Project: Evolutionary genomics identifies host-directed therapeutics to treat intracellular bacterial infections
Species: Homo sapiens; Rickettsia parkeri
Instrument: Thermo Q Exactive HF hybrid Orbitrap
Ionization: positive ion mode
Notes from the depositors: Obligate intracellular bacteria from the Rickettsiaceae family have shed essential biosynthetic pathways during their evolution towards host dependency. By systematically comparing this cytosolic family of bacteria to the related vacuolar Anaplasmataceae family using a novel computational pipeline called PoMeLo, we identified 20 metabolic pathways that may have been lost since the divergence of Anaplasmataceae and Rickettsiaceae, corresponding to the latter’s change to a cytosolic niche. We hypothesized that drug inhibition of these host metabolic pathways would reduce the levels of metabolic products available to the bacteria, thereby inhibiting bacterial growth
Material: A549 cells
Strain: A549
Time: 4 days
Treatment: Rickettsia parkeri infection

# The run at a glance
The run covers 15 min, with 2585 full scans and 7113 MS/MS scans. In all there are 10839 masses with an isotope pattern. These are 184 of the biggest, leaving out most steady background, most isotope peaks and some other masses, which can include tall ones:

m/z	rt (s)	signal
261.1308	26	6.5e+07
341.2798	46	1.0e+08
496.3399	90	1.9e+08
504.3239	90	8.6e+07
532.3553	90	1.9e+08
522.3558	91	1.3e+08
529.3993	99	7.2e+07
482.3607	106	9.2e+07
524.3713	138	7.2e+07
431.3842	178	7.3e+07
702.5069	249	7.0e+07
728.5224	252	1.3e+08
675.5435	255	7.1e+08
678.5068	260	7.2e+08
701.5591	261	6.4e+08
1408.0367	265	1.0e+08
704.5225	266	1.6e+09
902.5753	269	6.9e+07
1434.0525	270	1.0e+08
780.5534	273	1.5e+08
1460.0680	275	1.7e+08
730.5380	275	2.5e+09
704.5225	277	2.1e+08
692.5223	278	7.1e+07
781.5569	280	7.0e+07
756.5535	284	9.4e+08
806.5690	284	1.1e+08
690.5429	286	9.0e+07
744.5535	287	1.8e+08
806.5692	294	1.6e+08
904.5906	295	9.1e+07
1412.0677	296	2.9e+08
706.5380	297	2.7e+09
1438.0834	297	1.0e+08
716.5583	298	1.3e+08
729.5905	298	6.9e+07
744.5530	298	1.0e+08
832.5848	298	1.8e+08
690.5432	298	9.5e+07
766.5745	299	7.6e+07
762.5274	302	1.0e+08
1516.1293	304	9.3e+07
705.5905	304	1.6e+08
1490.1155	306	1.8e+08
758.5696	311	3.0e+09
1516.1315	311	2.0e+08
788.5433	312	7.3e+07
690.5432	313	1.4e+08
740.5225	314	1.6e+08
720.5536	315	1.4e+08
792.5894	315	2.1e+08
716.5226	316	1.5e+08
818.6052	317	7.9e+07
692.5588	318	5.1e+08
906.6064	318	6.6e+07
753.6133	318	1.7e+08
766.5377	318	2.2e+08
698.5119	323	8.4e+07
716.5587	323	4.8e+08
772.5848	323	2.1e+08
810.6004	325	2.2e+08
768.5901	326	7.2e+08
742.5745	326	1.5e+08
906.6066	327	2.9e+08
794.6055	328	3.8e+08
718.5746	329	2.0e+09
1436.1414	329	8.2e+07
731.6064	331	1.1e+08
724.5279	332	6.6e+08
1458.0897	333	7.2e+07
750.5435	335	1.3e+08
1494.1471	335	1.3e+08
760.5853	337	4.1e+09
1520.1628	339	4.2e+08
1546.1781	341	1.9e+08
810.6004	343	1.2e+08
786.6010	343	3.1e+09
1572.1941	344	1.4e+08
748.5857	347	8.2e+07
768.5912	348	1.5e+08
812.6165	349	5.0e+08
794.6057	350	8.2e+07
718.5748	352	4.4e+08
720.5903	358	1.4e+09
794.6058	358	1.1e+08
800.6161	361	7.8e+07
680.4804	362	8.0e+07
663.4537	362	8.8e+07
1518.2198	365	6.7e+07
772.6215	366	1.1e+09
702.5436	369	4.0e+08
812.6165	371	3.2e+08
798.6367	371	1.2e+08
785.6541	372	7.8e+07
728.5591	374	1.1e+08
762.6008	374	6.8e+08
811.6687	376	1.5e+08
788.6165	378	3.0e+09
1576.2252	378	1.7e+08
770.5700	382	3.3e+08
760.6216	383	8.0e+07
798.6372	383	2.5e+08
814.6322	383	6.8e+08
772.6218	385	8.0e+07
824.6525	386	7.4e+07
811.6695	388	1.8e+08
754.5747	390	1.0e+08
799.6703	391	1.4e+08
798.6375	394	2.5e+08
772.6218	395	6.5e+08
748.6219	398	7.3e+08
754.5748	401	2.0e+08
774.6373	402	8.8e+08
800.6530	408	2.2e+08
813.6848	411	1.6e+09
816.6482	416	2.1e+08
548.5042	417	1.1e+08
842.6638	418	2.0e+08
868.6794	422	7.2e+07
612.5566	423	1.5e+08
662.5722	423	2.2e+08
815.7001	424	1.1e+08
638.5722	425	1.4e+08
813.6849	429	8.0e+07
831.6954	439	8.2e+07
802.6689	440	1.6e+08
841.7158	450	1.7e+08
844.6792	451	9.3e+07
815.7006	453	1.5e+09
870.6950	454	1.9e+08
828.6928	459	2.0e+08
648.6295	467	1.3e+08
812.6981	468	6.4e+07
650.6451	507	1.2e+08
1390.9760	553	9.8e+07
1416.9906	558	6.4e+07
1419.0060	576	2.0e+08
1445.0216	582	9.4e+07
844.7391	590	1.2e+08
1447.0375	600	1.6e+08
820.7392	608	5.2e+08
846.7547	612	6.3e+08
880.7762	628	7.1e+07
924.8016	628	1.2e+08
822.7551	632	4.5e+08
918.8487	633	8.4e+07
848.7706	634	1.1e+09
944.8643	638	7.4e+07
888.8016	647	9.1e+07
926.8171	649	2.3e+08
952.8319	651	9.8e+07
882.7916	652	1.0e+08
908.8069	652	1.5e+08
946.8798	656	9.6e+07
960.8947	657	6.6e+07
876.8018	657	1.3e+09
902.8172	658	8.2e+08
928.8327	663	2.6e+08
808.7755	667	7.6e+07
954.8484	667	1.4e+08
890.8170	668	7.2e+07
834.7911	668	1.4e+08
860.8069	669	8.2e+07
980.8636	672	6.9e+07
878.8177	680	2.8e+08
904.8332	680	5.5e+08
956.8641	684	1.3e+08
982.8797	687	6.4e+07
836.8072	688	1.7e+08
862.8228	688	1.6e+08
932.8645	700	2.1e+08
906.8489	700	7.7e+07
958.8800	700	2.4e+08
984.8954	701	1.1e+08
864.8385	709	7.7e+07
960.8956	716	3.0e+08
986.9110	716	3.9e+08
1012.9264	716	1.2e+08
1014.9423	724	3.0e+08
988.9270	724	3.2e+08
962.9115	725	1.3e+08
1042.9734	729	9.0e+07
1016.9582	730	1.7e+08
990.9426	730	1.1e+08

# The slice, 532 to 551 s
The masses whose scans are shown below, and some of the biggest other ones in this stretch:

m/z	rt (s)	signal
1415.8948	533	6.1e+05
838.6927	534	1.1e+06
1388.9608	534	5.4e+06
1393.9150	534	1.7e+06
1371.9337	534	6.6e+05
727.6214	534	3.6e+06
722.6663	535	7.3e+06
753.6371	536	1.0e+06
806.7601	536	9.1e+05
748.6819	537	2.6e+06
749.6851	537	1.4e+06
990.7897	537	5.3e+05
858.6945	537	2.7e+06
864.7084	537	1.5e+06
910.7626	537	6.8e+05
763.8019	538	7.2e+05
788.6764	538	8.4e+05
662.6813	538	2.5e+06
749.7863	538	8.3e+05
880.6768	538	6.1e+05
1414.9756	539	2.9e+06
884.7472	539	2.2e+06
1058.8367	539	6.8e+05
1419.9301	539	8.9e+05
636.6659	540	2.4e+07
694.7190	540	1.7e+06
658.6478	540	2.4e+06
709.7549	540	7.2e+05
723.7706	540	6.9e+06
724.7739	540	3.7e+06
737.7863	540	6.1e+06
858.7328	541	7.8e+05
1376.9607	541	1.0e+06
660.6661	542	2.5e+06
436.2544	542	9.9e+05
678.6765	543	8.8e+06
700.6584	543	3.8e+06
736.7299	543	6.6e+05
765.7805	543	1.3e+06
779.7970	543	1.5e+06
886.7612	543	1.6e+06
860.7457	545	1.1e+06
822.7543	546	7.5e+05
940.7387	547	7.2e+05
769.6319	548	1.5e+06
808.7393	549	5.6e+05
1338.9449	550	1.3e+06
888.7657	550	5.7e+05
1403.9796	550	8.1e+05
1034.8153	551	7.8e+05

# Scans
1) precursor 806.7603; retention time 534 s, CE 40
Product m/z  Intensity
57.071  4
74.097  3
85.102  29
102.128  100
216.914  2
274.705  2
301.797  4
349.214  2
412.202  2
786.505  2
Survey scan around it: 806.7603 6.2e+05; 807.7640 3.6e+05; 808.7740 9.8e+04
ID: Tentative composition C51H100NO5+.
Annotated peaks:
  85.102 C6H13+
  57.071 C4H9+

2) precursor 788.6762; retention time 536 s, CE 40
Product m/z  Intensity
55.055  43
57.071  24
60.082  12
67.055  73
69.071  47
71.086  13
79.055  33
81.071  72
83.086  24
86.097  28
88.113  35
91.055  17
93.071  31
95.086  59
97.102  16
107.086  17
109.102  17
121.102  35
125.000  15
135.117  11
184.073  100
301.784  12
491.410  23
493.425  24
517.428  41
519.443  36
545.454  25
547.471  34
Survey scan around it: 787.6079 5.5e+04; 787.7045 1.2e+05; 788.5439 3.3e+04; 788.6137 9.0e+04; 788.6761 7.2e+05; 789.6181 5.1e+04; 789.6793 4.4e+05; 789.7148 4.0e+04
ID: Low-mass fragments fit 135.117 C10H15+, 121.102 C9H13+, 109.102 C8H13+, 107.086 C8H11+, 97.102 C7H13+, 95.086 C7H11+, 93.071 C7H9+, 91.055 C7H7+, 88.113 C5H14N+, 86.097 C5H12N+, 83.086 C6H11+, 81.071 C6H9+, 79.055 C6H7+, 71.086 C5H11+, 69.071 C5H9+, 67.055 C5H7+, 57.071 C4H9+. No confident formula. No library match.

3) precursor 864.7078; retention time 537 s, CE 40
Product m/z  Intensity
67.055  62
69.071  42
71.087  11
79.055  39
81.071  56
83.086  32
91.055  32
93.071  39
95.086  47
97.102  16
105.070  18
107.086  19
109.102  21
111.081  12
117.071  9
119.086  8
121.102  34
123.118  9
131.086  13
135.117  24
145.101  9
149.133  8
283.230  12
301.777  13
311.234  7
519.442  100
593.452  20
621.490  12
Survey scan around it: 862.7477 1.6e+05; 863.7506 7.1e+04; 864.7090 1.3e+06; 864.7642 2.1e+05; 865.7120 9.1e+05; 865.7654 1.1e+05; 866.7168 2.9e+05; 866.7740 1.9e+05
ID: The ion is C55H94NO6+. Likely class: Glycerolipids.
Annotated peaks:
  621.490 C41H65O4+
  149.133 C11H17+
  145.101 C11H13+
  135.117 C10H15+
  131.086 C10H11+
  123.118 C9H15+
  121.102 C9H13+
  119.086 C9H11+
  117.071 C9H9+
  111.081 C7H11O+
  109.102 C8H13+
  107.086 C8H11+
  105.070 C8H9+
  97.102 C7H13+
  95.086 C7H11+
  93.071 C7H9+
  91.055 C7H7+
  83.086 C6H11+
  81.071 C6H9+
  79.055 C6H7+
  71.087 C5H11+
  69.071 C5H9+
  67.055 C5H7+

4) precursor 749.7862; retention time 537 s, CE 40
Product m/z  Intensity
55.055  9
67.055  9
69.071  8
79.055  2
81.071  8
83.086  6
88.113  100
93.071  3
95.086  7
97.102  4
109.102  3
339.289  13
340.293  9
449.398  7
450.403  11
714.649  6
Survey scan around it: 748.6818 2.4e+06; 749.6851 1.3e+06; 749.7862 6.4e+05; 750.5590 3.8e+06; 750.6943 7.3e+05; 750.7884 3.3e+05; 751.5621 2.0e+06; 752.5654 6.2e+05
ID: Formula candidates: C49H101N2O2+ 0.64. Under C49H101N2O2+: assigned product ions: 95.086 C7H11+, 88.113 C5H14N+, 83.086 C6H11+, 81.071 C6H9+, 69.071 C5H9+, 67.055 C5H7+, 55.055 C4H7+. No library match. The spectrum may be mixed.

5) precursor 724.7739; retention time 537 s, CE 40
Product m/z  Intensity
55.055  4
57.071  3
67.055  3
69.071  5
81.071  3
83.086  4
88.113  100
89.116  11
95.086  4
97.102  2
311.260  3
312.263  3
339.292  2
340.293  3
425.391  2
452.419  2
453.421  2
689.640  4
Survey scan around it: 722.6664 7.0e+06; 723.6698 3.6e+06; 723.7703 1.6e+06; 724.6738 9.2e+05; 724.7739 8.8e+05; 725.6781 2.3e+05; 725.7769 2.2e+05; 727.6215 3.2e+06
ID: Low-mass fragments fit 88.113 C5H14N+, 69.071 C5H9+. No confident formula. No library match. The spectrum may be mixed.

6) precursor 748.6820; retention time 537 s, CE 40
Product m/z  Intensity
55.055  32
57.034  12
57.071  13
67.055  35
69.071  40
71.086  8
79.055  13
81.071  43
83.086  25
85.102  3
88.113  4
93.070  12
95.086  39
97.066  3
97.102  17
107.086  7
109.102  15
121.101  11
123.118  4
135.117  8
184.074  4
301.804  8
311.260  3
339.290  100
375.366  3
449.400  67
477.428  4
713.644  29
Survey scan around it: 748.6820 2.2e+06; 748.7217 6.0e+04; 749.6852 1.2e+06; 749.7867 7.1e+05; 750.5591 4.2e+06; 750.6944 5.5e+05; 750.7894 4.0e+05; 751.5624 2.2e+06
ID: The ion is C47H90NO5+. Likely class: Glycerolipids.
Annotated peaks:
  135.117 C10H15+
  121.101 C9H13+
  109.102 C8H13+
  107.086 C8H11+
  97.102 C7H13+
  95.086 C7H11+
  93.070 C7H9+
  83.086 C6H11+
  81.071 C6H9+
  79.055 C6H7+
  71.086 C5H11+
  69.071 C5H9+
  67.055 C5H7+
  57.071 C4H9+
  57.034 C3H5O+
  55.055 C4H7+

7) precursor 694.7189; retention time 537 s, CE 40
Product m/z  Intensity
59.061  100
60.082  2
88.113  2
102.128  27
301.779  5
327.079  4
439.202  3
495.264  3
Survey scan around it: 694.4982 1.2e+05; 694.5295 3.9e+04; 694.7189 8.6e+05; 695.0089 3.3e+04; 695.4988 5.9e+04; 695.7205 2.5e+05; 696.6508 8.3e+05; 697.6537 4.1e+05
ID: Low-mass fragments fit 102.128 C6H16N+, 59.061 C2H7N2+. Formula candidates: C44H92N3O2+ 0.43. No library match.

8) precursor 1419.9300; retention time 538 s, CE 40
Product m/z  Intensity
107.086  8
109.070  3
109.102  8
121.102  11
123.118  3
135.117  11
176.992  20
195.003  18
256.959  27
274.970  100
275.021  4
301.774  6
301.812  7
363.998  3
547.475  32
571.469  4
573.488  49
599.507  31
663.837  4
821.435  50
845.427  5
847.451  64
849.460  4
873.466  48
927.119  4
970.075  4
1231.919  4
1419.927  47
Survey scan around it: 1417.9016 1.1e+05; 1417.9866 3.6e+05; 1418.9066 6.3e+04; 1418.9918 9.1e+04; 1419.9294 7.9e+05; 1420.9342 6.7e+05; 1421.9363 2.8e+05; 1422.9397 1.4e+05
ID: Tentative composition C77H138NaO17P2+. Much of the strong signal is not assigned to this ion.

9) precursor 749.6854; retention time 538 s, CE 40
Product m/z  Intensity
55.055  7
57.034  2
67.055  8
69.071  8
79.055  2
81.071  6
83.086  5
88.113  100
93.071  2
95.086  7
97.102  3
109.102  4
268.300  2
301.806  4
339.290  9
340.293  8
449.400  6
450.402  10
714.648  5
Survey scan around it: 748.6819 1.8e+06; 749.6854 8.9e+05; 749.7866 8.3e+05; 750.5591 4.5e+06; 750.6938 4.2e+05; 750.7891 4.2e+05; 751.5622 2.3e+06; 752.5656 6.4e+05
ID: The ion is C47H90NO5+. Likely class: Glycerolipids. The selected precursor is its M+1 isotope peak.

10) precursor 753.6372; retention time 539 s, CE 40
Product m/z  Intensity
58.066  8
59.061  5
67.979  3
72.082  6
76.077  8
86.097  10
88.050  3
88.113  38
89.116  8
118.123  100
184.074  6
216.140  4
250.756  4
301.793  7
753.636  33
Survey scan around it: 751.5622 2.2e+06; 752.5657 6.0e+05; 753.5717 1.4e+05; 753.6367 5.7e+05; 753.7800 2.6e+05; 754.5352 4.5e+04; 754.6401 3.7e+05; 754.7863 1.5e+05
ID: The ion is C47H86NaO5+. This ion alone may not settle the call. Much of the strong signal is not assigned to this ion.

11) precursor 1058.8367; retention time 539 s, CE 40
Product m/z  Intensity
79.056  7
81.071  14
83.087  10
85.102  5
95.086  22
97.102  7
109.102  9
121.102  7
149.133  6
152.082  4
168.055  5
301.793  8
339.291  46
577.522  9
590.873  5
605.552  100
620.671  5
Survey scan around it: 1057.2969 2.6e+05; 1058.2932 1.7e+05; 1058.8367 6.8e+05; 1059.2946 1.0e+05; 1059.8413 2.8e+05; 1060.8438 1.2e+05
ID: Low-mass fragments fit 149.133 C11H17+, 121.102 C9H13+, 109.102 C8H13+, 97.102 C7H13+, 95.086 C7H11+, 83.087 C6H11+, 81.071 C6H9+. No confident formula. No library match.

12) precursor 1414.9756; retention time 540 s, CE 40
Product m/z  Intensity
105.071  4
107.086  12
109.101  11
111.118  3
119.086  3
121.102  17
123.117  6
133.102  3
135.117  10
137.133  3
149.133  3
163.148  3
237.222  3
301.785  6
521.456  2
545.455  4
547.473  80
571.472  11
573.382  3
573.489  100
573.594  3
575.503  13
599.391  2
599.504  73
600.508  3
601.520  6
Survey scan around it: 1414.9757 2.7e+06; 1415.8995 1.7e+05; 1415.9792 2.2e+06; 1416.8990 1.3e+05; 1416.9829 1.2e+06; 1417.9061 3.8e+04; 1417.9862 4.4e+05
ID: Tentative composition C77H142NO17P2+. Much of the strong signal is not assigned to this ion.

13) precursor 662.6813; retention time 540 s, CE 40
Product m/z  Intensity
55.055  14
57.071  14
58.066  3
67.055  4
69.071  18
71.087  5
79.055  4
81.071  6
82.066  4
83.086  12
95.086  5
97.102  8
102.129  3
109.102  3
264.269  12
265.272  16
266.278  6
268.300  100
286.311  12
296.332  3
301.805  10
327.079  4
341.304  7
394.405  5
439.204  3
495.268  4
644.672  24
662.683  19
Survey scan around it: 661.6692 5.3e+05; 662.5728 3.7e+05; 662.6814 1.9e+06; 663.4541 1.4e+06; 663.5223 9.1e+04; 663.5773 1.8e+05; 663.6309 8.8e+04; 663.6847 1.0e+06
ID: The ion is C44H88NO2+.

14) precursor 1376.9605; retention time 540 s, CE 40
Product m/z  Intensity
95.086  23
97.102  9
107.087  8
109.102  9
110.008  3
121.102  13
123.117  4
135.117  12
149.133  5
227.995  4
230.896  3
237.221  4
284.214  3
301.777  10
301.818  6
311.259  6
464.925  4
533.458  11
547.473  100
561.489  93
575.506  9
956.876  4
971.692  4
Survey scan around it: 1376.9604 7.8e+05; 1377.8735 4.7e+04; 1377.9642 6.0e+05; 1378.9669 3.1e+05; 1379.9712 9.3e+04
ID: Low-mass fragments fit 135.117 C10H15+, 121.102 C9H13+, 109.102 C8H13+, 107.087 C8H11+, 97.102 C7H13+, 95.086 C7H11+. No confident formula. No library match.

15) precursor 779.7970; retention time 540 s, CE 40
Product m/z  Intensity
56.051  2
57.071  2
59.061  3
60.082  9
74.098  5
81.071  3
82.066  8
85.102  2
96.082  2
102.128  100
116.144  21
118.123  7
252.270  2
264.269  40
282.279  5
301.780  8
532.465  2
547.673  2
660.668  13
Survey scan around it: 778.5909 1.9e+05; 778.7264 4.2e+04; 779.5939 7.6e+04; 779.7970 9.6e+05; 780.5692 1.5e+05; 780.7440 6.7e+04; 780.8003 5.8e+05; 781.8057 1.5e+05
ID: Low-mass fragments fit 118.123 C6H16NO+, 116.144 C7H18N+, 102.128 C6H16N+, 82.066 C5H8N+, 60.082 C3H10N+. No confident formula. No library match.

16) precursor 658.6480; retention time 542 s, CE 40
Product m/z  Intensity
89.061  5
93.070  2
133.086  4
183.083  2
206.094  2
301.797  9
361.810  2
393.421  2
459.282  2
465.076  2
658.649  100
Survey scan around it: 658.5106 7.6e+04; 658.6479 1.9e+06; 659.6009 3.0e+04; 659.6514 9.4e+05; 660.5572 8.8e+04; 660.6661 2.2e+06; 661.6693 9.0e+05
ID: The ion is C42H85NNaO2+. This ion alone may not settle the call.

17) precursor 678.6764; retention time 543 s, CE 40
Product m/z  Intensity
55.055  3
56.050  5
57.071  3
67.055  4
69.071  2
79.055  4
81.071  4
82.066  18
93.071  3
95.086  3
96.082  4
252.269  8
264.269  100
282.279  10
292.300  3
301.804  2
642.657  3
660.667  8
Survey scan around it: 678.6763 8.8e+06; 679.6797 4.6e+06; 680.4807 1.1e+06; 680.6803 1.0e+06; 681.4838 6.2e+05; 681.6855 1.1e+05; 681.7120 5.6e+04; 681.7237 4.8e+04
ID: [M+H]+ of Cer 18:1;O2/26:0, C44H87NO3 (rule-based lipid annotation).
Annotated peaks:
  82.066 C5H8N+
  67.055 C5H7+
  56.050 C3H6N+

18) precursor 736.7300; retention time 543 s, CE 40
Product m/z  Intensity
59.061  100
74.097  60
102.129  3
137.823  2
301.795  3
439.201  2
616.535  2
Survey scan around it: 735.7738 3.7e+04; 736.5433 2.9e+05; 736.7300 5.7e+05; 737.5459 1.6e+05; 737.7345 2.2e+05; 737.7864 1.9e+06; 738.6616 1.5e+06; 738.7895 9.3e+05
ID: Low-mass fragments fit 74.097 C4H12N+, 59.061 C2H7N2+. No confident formula. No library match.

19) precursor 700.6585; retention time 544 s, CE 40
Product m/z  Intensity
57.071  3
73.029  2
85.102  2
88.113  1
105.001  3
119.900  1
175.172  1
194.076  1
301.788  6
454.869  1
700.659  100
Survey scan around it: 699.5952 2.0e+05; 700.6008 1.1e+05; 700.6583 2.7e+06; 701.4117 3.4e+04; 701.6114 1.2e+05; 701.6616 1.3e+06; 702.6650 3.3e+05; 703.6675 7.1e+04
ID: Elutes with scan 17, and the two masses fit one molecule, C44H87NO3, as [M+H]+ there and [M+Na]+ here. That would make the ion C44H87NNaO3+.

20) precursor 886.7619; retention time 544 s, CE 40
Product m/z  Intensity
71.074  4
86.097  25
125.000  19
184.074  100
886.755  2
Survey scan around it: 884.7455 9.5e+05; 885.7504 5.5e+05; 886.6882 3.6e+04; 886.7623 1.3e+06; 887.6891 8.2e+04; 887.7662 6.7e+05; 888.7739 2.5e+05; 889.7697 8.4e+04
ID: [M+H]+ of PC O-44:1, C52H104NO7P (rule-based lipid annotation). Only the total of carbons and double bonds is known.
Annotated peaks:
  184.074 C5H15NO4P+
  125.000 C2H6O4P+
  86.097 C5H12N+

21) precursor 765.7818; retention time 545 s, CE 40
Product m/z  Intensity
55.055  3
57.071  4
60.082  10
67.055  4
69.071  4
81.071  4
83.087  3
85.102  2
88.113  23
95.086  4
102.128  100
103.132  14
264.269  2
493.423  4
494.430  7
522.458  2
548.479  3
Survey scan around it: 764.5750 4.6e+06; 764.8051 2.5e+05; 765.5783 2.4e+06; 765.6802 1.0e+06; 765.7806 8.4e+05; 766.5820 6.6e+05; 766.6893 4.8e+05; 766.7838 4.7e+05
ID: Low-mass fragments fit 102.128 C6H16N+, 88.113 C5H14N+, 60.082 C3H10N+. No confident formula. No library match. The spectrum may be mixed.

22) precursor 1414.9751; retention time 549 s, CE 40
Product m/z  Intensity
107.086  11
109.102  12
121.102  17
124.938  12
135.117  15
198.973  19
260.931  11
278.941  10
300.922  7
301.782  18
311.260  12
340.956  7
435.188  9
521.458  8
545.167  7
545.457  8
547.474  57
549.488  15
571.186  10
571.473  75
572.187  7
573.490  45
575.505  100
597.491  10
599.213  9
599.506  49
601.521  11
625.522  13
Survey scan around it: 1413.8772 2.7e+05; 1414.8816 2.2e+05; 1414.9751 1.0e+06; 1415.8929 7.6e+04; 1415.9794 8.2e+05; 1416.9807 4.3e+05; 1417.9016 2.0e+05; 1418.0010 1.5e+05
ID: Tentative composition C77H142NO17P2+. A better scan would help confirm this. Much of the strong signal is not assigned to this ion.

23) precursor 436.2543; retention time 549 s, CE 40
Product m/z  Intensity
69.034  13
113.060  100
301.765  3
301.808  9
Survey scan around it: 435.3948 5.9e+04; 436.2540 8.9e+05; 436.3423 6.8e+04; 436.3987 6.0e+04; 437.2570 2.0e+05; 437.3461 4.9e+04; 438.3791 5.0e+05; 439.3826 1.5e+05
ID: Tentatively C=C(C)C(=O)OCCOCCOCCOCCOCCOCCOC(=O)C(=C)C (C20H34O9, [M+NH4]+). Likely class: Carboxylic acids and derivatives.
Annotated peaks:
  113.060 C6H9O2+
  69.034 C4H5O+
Structure candidates for C20H34O9 [M+NH4]+, most likely first:
  C=C(C)C(=O)OCCOCCOCCOCCOCCOCCOC(=O)C(=C)C (0.68)
  something else (0.32)

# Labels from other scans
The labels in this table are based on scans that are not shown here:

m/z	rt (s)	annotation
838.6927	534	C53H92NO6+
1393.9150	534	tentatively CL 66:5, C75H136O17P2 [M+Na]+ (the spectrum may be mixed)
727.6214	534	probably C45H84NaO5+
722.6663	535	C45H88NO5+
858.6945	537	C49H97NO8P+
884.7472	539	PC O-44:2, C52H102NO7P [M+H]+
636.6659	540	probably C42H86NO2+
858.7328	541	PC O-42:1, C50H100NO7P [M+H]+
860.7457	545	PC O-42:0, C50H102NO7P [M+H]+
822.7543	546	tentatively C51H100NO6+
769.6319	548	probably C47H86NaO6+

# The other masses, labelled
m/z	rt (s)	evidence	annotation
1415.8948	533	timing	probably [M+2Na-H]+ of the molecule that gives 1393.9150 (tentatively CL 66:5)
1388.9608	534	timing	probably [M+NH4]+ of the molecule that gives 1393.9150 (tentatively CL 66:5)
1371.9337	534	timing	probably [M+H]+ of the molecule that gives 1393.9150 (tentatively CL 66:5)
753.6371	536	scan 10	probably C47H86NaO5+ (the spectrum may be mixed)
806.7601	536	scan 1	tentatively C51H100NO5+
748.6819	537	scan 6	C47H90NO5+
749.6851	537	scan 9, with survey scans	probably an isotope peak of 748.6819
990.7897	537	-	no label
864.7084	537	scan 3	C55H94NO6+
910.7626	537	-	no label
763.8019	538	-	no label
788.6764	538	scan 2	no label
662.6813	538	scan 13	probably C44H88NO2+
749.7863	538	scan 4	no label
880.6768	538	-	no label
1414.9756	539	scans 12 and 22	tentatively C77H142NO17P2+ (the spectrum may be mixed)
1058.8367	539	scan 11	no label
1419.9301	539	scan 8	tentatively C77H138NaO17P2+ (the spectrum may be mixed)
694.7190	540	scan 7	no label
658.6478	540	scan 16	probably C42H85NNaO2+
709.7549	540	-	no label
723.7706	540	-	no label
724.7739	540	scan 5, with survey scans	probably an isotope peak of 723.7706
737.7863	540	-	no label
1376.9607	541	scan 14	no label
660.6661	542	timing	probably [M+H-H2O]+ of the molecule that gives 678.6765 (Cer 18:1;O2/26:0)
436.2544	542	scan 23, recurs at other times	tentatively C=C(C)C(=O)OCCOCCOCCOCCOCCOCCOC(=O)C(=C)C, C20H34O9 [M+NH4]+, usually a lab contaminant (perhaps background, or a peak's tail)
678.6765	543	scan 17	Cer 18:1;O2/26:0, C44H87NO3 [M+H]+
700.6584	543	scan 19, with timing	probably [M+Na]+ of the molecule that gives 678.6765 (Cer 18:1;O2/26:0)
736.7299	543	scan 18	no label
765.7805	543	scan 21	no label
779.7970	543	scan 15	no label
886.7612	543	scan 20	PC O-44:1, C52H104NO7P [M+H]+
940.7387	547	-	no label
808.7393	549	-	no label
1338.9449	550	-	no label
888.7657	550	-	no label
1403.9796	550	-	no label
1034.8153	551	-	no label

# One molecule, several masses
- At 534 s, 4 masses probably come from one molecule, tentatively CL 66:5 (C75H136O17P2): 1393.9150 [M+Na]+, 1371.9337 [M+H]+, 1388.9608 [M+NH4]+ and 1415.8948 [M+2Na-H]+.
- At 543 s, 3 masses probably come from one molecule, Cer 18:1;O2/26:0 (C44H87NO3): 678.6765 [M+H]+, 700.6584 [M+Na]+ and 660.6661 [M+H-H2O]+.